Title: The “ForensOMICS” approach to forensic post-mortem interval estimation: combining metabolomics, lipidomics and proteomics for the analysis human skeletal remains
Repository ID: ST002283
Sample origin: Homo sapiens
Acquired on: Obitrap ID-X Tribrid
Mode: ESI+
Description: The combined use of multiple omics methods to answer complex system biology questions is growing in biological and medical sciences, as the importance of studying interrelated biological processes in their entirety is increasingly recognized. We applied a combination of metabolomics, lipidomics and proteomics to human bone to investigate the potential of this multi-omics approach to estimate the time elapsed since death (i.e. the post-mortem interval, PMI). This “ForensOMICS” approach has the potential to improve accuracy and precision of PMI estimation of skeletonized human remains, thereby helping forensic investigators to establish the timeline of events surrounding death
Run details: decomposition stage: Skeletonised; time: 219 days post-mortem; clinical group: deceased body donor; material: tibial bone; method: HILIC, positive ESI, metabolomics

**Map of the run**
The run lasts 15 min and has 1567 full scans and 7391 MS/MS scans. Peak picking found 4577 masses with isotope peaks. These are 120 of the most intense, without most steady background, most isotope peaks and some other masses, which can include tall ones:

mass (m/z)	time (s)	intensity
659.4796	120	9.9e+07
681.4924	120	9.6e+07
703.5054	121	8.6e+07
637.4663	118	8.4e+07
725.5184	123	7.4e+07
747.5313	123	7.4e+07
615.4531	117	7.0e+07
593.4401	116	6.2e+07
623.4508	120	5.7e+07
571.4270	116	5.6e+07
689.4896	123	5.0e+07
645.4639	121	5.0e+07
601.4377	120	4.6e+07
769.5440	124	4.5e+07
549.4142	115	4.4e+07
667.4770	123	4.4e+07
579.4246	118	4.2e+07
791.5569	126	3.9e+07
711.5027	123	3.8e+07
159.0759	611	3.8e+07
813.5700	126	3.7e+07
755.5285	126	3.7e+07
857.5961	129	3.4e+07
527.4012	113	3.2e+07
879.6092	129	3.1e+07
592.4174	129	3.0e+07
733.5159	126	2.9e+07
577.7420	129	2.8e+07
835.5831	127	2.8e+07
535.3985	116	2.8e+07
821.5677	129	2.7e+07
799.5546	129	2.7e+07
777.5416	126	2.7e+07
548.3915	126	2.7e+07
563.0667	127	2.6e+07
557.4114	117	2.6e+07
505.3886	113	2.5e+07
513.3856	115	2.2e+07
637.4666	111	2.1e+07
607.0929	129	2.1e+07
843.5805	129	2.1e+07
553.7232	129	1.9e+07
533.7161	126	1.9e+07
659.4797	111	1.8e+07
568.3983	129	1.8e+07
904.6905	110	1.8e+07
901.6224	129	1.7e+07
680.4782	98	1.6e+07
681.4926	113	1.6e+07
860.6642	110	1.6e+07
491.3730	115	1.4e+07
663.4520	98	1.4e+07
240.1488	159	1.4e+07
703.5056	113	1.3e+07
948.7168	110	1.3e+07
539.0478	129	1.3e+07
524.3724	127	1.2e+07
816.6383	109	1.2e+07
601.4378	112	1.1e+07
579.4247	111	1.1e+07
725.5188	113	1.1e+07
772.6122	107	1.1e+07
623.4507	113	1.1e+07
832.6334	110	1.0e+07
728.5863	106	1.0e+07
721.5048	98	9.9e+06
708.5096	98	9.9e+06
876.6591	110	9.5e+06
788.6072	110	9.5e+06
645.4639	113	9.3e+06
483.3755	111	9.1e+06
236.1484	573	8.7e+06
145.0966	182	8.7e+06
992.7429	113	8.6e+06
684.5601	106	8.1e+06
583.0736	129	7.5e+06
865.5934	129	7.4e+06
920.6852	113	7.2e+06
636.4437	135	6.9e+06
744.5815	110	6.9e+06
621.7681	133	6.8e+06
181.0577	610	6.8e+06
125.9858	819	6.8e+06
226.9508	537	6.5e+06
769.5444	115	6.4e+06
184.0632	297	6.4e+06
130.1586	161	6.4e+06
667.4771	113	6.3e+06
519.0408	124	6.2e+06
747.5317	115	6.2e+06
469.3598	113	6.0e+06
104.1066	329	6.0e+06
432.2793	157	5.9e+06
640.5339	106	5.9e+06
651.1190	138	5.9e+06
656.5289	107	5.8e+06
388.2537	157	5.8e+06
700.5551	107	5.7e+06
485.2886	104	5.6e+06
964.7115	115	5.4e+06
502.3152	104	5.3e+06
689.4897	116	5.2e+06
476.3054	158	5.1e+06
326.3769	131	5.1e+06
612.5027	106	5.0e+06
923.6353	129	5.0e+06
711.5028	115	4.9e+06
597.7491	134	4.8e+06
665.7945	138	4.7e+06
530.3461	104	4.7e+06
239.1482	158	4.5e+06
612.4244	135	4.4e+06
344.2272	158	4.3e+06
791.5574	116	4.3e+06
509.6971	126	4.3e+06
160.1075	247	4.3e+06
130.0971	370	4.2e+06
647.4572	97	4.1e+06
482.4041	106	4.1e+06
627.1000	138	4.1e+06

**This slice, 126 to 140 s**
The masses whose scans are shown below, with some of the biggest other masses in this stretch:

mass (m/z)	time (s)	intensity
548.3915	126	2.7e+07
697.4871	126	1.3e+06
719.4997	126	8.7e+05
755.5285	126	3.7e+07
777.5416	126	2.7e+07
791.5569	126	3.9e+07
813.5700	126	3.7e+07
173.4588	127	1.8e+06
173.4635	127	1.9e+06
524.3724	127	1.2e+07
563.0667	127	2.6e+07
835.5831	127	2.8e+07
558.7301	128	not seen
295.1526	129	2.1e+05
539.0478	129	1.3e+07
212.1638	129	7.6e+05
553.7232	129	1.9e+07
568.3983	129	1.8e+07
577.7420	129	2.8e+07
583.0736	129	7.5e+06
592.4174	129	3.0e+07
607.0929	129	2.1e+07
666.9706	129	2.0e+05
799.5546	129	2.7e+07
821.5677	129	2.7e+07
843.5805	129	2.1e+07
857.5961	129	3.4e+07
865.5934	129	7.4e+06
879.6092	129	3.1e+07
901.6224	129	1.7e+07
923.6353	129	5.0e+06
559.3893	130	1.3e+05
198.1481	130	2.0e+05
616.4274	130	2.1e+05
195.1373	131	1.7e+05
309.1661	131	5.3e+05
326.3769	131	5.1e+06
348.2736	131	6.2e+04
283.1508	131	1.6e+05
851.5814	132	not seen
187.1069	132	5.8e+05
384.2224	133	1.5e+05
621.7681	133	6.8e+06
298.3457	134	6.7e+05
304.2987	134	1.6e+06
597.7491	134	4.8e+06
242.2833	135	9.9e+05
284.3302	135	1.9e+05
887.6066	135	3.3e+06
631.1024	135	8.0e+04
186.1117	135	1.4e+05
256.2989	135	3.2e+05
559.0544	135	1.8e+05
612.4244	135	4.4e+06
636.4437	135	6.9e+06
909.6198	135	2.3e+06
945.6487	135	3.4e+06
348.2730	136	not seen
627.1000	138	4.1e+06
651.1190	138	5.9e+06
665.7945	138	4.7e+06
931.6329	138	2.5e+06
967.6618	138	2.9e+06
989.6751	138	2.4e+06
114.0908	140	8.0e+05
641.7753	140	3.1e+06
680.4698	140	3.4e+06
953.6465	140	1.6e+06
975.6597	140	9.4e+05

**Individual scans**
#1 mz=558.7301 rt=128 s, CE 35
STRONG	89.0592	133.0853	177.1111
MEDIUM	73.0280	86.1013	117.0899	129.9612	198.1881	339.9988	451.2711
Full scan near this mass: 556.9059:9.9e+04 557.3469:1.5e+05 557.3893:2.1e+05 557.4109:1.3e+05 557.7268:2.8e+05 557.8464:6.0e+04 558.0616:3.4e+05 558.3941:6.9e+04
Unknown.

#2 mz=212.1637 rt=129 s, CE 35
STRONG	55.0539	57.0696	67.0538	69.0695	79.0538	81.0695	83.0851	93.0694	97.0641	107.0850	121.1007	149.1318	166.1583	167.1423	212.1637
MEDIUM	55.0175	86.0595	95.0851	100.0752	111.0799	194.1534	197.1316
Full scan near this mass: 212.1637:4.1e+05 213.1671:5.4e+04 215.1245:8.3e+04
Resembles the [M+H-H2O]+ spectrum of Dodecanedioic acid (O=C(O)CCCCCCCCCCC(=O)O, m/z 213.1485); the precursor differs by +HN -O. Ion formula C12H22NO2+. The link is tentative.
Peaks:
- 55.0539 C4H7+
- 57.0696 C4H9+
- 67.0538 C5H7+
- 69.0695 C5H9+
- 79.0538 C6H7+
- 81.0695 C6H9+
- 83.0851 C6H11+
- 93.0694 C7H9+
- 95.0851 C7H11+
- 97.0641 C6H9O+
- 107.0850 C8H11+
- 111.0799 C7H11O+
- 121.1007 C9H13+ loss of C3H9NO2
- 149.1318 C11H17+ loss of CH5NO2
- 166.1583 C11H20N+ loss of CH2O2
- 167.1423 C11H19O+ loss of CH3NO
- 212.1637 C12H22NO2+ precursor

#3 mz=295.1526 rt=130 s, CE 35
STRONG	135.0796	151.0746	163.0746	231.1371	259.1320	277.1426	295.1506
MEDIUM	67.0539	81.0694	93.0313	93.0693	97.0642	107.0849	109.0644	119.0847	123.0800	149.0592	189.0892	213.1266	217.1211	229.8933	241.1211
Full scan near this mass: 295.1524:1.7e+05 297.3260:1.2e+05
The ion is C16H23O5+.
Peaks:
- 67.0539 C5H7+
- 81.0694 C6H9+
- 93.0693 C7H9+
- 97.0642 C6H9O+
- 107.0849 C8H11+
- 109.0644 C7H9O+
- 119.0847 C9H11+
- 123.0800 C8H11O+
- 135.0796 C9H11O+
- 149.0592 C9H9O2+
- 151.0746 C9H11O2+
- 163.0746 C10H11O2+
- 189.0892 C12H13O2+
- 213.1266 C15H17O+
- 217.1211 C14H17O2+ loss of C2H6O3
- 231.1371 C15H19O2+ loss of CH2O2 + H2O
- 241.1211 C16H17O2+ loss of 3 H2O
- 259.1320 C16H19O3+ loss of 2 H2O
- 277.1426 C16H21O4+ loss of H2O
- 295.1506 C16H23O5+ precursor

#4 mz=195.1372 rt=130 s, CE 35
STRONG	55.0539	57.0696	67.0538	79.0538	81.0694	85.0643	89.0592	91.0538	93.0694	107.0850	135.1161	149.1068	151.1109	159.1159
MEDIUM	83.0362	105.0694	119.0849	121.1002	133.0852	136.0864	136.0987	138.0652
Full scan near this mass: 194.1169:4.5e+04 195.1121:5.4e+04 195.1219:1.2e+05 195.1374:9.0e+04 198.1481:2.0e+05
C12H19O2+; most likely C12H18O2 as [M+H]+. No structure assigned.
Chance of each structure for C12H18O2 [M+H]+:
- C=C(C)C1CC=C(C)C(OC(C)=O)C1: 21%
- C=C(COC(C)=O)C1CC=C(C)CC1: 4%
- dodeca-2,10-dienedial, O=CC=CCCCCCCC=CC=O: 4%
- (4-prop-1-en-2-ylcyclohexen-1-yl)methyl acetate, C=C(C)C1CC=C(COC(C)=O)CC1: 3%
- Pinocarvyl acetate, trans-, C=C1C(OC(C)=O)CC2CC1C2(C)C: 3%
- other: 65%
Peaks:
- 55.0539 C4H7+
- 57.0696 C4H9+
- 67.0538 C5H7+
- 79.0538 C6H7+
- 81.0694 C6H9+
- 85.0643 C5H9O+
- 91.0538 C7H7+
- 93.0694 C7H9+
- 105.0694 C8H9+ loss of C4H10O2
- 107.0850 C8H11+ loss of C4H8O2
- 119.0849 C9H11+ loss of C3H8O2
- 121.1002 C9H13+ loss of C3H6O2
- 135.1161 C10H15+ loss of C2H4O2
- 151.1109 C10H15O+ loss of C2H4O
- 159.1159 C12H15+ loss of 2 H2O

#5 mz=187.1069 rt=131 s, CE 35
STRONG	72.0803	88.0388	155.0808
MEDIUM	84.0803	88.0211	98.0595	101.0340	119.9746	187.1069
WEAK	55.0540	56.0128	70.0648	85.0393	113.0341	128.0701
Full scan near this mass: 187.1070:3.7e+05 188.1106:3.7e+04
C8H15N2O3+; most likely C8H14N2O3 as [M+H]+. No structure assigned. Likely class: Carboxylic acids and derivatives.
Chance of each structure for C8H14N2O3 [M+H]+:
- methyl N-(2-oxo-2-pyrrolidin-1-ylethyl)carbamate, COC(=O)NCC(=O)N1CCCC1: 43%
- other: 57%
Peaks:
- 72.0803 C4H10N+
- 84.0803 C5H10N+
- 88.0388 C3H6NO2+ loss of C5H9NO
- 98.0595 C5H8NO+ loss of C3H7NO2
- 101.0340 C3H5N2O2+ loss of C5H10O
- 155.0808 C7H11N2O2+ loss of CH4O
- 187.1069 C8H15N2O3+ precursor

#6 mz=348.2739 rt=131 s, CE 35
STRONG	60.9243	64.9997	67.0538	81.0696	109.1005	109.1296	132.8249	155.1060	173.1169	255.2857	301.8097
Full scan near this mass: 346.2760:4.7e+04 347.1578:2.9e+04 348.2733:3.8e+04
Ion formula probably C18H38NO5+.
Peaks:
- 67.0538 C5H7+
- 81.0696 C6H9+
- 109.1005 C8H13+
- 155.1060 C9H15O2+
- 173.1169 C9H17O3+

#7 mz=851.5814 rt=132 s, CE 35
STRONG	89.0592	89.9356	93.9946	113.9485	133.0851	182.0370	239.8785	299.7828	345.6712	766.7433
Ion formula probably C43H83N2O14+. Another ion of the same compound would help confirm this. Much of the strong signal is not assigned to this ion.

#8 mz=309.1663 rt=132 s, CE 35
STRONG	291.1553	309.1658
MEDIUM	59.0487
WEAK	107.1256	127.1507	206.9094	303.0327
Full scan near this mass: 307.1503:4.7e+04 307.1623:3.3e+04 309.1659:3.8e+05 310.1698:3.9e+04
Ion formula probably C15H26NaO5+.
Peaks:
- 59.0487 C3H7O+
- 291.1553 C15H24NaO4+ loss of H2O
- 309.1658 C15H26NaO5+ precursor

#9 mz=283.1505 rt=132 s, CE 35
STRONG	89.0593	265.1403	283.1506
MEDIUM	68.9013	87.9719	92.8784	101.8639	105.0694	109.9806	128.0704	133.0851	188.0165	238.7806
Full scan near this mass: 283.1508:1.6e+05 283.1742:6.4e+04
Ion formula probably C13H24NaO5+. A better scan would help confirm this.
Peaks:
- 89.0593 C4H9O2+
- 105.0694 C8H9+
- 133.0851 C6H13O3+
- 265.1403 C13H22NaO4+ loss of H2O
- 283.1506 C13H24NaO5+ precursor

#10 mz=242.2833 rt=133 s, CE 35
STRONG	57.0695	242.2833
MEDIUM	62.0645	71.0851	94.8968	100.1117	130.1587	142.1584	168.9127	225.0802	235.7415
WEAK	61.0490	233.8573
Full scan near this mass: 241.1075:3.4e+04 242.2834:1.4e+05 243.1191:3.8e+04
The ion is C16H36N+. Likely class: Organonitrogen compounds.
Peaks:
- 57.0695 C4H9+
- 71.0851 C5H11+
- 100.1117 C6H14N+
- 130.1587 C8H20N+
- 142.1584 C9H20N+
- 242.2833 C16H36N+ precursor

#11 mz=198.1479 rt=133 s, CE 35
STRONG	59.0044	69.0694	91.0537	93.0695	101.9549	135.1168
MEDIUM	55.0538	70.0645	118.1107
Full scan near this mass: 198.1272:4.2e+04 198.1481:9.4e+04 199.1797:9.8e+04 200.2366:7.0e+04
Ion formula probably C11H20NO2+.
Peaks:
- 55.0538 C4H7+
- 69.0694 C5H9+
- 70.0645 C4H8N+
- 91.0537 C7H7+
- 93.0695 C7H9+
- 135.1168 C10H15+ loss of CH5NO2

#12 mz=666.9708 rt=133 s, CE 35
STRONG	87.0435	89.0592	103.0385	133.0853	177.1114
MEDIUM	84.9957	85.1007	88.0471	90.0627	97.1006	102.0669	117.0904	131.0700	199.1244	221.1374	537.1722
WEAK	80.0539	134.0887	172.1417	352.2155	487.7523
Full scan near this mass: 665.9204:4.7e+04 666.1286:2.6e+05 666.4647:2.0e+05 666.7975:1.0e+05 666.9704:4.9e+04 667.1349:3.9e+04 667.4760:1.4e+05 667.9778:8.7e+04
Unassigned. The spectrum may be mixed.

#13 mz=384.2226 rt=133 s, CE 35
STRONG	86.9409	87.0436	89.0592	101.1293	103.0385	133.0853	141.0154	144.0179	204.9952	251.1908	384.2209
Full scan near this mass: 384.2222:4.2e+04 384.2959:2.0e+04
C16H34NO9+; most likely C16H30O9 as [M+NH4]+. No structure assigned. A better scan would help confirm this.
Chance of each structure for C16H30O9 [M+NH4]+:
- O=C(O)CCCCC(=O)OCCOCCOCCOCCOCCO: 42%
- other: 58%
Peaks:
- 87.0436 C4H7O2+
- 89.0592 C4H9O2+
- 103.0385 C4H7O3+
- 133.0853 C6H13O3+
- 384.2209 C16H34NO9+ precursor

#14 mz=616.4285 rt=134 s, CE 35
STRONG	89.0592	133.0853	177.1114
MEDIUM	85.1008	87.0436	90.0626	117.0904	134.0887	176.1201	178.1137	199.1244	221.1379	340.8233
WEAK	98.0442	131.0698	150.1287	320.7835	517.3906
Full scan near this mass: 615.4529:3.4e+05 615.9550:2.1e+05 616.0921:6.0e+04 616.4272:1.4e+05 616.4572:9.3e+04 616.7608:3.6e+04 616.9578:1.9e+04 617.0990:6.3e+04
Unassigned. The spectrum may be mixed.

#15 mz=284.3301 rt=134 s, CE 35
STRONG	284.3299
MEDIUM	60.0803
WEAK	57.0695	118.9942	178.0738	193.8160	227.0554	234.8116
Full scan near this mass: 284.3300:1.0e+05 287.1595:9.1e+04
The ion is C19H42N+.
Peaks:
- 57.0695 C4H9+
- 60.0803 C3H10N+
- 284.3299 C19H42N+ precursor

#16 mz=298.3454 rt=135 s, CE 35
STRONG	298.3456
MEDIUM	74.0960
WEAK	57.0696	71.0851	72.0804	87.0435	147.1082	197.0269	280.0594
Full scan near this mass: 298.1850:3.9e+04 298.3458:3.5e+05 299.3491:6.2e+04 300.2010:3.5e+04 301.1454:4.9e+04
The ion is C20H44N+.
Peaks:
- 57.0696 C4H9+
- 71.0851 C5H11+
- 72.0804 C4H10N+
- 74.0960 C4H12N+
- 298.3456 C20H44N+ precursor

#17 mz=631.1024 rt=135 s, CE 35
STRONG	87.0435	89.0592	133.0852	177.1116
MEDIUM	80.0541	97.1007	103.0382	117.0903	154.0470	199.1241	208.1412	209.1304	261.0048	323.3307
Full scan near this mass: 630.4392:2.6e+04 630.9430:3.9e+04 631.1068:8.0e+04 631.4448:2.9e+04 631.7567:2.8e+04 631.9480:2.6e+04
No confident match or formula.

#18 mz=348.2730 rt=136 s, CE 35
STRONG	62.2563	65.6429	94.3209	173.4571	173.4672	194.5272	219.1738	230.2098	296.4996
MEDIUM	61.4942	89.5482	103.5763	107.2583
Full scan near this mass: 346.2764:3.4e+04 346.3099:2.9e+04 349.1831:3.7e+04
The ion is C18H38NO5+. A better scan would help confirm this. Much of the strong signal is not assigned to this ion.

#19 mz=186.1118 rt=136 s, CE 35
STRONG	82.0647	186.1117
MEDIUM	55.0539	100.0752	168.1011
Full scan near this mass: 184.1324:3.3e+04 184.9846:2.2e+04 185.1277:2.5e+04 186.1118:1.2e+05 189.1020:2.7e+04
C9H16NO3+; most likely C9H15NO3 as [M+H]+. No structure assigned.
Chance of each structure for C9H15NO3 [M+H]+:
- Ecgonine, CN1C2CCC1C(C(=O)O)C(O)C2: 11%
- other: 89%
Peaks:
- 55.0539 C4H7+
- 82.0647 C5H8N+
- 100.0752 C5H10NO+ loss of C4H6O2
- 168.1011 C9H14NO2+ loss of H2O
- 186.1117 C9H16NO3+ precursor

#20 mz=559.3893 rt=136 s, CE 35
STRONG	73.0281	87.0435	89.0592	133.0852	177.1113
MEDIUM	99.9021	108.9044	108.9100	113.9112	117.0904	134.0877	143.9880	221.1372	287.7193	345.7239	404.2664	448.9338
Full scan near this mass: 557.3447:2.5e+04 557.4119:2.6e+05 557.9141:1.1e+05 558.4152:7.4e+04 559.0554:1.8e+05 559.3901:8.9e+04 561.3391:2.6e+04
No confident match or formula. The spectrum may be mixed.

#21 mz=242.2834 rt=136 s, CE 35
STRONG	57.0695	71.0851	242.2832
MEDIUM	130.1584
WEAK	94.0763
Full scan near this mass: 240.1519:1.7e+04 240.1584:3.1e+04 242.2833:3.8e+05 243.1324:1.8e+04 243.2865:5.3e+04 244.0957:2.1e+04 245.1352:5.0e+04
The ion is C16H36N+.
Peaks:
- 57.0695 C4H9+
- 71.0851 C5H11+
- 130.1584 C8H20N+
- 242.2832 C16H36N+ precursor

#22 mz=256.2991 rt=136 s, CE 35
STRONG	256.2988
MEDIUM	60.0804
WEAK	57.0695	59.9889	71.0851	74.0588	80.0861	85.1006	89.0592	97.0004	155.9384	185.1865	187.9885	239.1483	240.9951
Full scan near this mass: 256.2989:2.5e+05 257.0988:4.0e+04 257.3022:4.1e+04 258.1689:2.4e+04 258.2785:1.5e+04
Likely Trimethyltetradecylammonium, CCCCCCCCCCCCCC[N+](C)(C)C or a close isomer (C17H38N, [M]+). Likely class: Organonitrogen compounds.
Peaks:
- 57.0695 C4H9+
- 60.0804 C3H10N+
- 71.0851 C5H11+
- 85.1006 C6H13+
- 256.2988 C17H38N+ precursor

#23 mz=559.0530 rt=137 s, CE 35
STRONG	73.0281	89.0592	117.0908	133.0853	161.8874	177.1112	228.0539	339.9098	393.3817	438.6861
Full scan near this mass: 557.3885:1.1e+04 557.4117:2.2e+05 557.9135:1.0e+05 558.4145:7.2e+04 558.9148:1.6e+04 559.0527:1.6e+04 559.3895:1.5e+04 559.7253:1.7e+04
Unknown. The spectrum may be mixed.

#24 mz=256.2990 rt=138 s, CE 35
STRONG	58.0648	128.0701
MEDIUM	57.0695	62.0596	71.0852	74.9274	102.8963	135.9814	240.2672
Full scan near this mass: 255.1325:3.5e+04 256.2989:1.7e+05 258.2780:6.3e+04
The ion is C17H38N+.
Chance of each structure:
- Trimethyltetradecylammonium, CCCCCCCCCCCCCC[N+](C)(C)C as [M]+: 25%
- N,N-dimethylpentadecan-1-amine, CCCCCCCCCCCCCCCN(C)C as [M+H]+: 3%
- other: 72%
Peaks:
- 57.0695 C4H9+
- 58.0648 C3H8N+
- 71.0852 C5H11+
- 240.2672 C16H34N+ loss of CH4

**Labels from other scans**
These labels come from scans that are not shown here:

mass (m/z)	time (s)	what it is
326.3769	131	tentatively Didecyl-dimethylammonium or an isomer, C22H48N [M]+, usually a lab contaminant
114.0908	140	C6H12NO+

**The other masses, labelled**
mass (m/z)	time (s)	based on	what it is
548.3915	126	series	probably a PEG-type polymer or detergent, one of a series 44.026 Da apart in neutral mass
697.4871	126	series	probably a PEG-type polymer or detergent, one of a series 44.026 Da apart in neutral mass
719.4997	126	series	probably a PEG-type polymer or detergent, one of a series 44.026 Da apart in neutral mass
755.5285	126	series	probably a PEG-type polymer or detergent, one of a series 44.026 Da apart in neutral mass
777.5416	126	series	probably a PEG-type polymer or detergent, one of a series 44.026 Da apart in neutral mass
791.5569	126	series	probably a PEG-type polymer or detergent, one of a series 44.026 Da apart in neutral mass
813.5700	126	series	probably a PEG-type polymer or detergent, one of a series 44.026 Da apart in neutral mass
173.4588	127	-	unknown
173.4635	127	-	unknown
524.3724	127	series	probably a PEG-type polymer or detergent, one of a series 44.026 Da apart in neutral mass
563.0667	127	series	probably a PEG-type polymer or detergent, one of a series 44.026 Da apart in neutral mass
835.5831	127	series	probably a PEG-type polymer or detergent, one of a series 44.026 Da apart in neutral mass
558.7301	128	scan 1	unknown
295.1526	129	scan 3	C16H23O5+
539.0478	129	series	probably a PEG-type polymer or detergent, one of a series 44.026 Da apart in neutral mass
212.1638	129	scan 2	C12H22NO2+
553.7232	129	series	probably a PEG-type polymer or detergent, one of a series 44.026 Da apart in neutral mass
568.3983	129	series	probably a PEG-type polymer or detergent, one of a series 44.026 Da apart in neutral mass
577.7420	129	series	probably a PEG-type polymer or detergent, one of a series 44.026 Da apart in neutral mass
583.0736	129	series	probably a PEG-type polymer or detergent, one of a series 44.026 Da apart in neutral mass
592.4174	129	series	probably a PEG-type polymer or detergent, one of a series 44.026 Da apart in neutral mass
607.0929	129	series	probably a PEG-type polymer or detergent, one of a series 44.026 Da apart in neutral mass
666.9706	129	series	probably a PEG-type polymer or detergent, one of a series 44.026 Da apart in neutral mass
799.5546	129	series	probably a PEG-type polymer or detergent, one of a series 44.026 Da apart in neutral mass
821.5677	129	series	probably a PEG-type polymer or detergent, one of a series 44.026 Da apart in neutral mass
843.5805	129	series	probably a PEG-type polymer or detergent, one of a series 44.026 Da apart in neutral mass
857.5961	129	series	probably a PEG-type polymer or detergent, one of a series 44.026 Da apart in neutral mass
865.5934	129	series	probably a PEG-type polymer or detergent, one of a series 44.026 Da apart in neutral mass
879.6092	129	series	probably a PEG-type polymer or detergent, one of a series 44.026 Da apart in neutral mass
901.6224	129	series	probably a PEG-type polymer or detergent, one of a series 44.026 Da apart in neutral mass
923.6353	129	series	probably a PEG-type polymer or detergent, one of a series 44.026 Da apart in neutral mass
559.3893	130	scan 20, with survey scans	probably an isotope peak of 559.0549
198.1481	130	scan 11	tentatively C11H20NO2+
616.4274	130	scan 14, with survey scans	probably an isotope peak of 616.0923
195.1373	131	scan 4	probably C12H18O2 [M+H]+
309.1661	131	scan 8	tentatively C15H26NaO5+
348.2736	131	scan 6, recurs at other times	tentatively C18H38NO5+ (perhaps background, or a peak's tail)
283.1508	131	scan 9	tentatively C13H24NaO5+
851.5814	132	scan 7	tentatively C43H83N2O14+ (the spectrum may be mixed) (not in the survey scan, so doubtful)
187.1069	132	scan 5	probably C8H14N2O3 [M+H]+
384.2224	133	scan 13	probably C16H30O9 [M+NH4]+
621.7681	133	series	probably a PEG-type polymer or detergent, one of a series 44.026 Da apart in neutral mass
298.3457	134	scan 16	C20H44N+
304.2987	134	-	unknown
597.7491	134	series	probably a PEG-type polymer or detergent, one of a series 44.026 Da apart in neutral mass
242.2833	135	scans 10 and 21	C16H36N+
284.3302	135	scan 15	C19H42N+
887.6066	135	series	probably a PEG-type polymer or detergent, one of a series 44.026 Da apart in neutral mass
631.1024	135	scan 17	unknown
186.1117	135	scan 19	probably C9H15NO3 [M+H]+
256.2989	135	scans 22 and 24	likely Trimethyltetradecylammonium or an isomer, C17H38N [M]+, usually a lab contaminant
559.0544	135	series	probably a PEG-type polymer or detergent, one of a series 44.026 Da apart in neutral mass
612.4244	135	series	probably a PEG-type polymer or detergent, one of a series 44.026 Da apart in neutral mass
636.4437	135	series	probably a PEG-type polymer or detergent, one of a series 44.026 Da apart in neutral mass
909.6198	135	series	probably a PEG-type polymer or detergent, one of a series 44.026 Da apart in neutral mass
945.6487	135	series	probably a PEG-type polymer or detergent, one of a series 44.026 Da apart in neutral mass
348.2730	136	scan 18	probably C18H38NO5+ (the spectrum may be mixed) (not in the survey scan, so doubtful)
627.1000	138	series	probably a PEG-type polymer or detergent, one of a series 44.026 Da apart in neutral mass
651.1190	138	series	probably a PEG-type polymer or detergent, one of a series 44.026 Da apart in neutral mass
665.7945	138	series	probably a PEG-type polymer or detergent, one of a series 44.026 Da apart in neutral mass
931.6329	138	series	probably a PEG-type polymer or detergent, one of a series 44.026 Da apart in neutral mass
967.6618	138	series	probably a PEG-type polymer or detergent, one of a series 44.026 Da apart in neutral mass
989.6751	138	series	probably a PEG-type polymer or detergent, one of a series 44.026 Da apart in neutral mass
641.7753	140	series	probably a PEG-type polymer or detergent, one of a series 44.026 Da apart in neutral mass
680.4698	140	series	probably a PEG-type polymer or detergent, one of a series 44.026 Da apart in neutral mass
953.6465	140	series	probably a PEG-type polymer or detergent, one of a series 44.026 Da apart in neutral mass
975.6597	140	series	probably a PEG-type polymer or detergent, one of a series 44.026 Da apart in neutral mass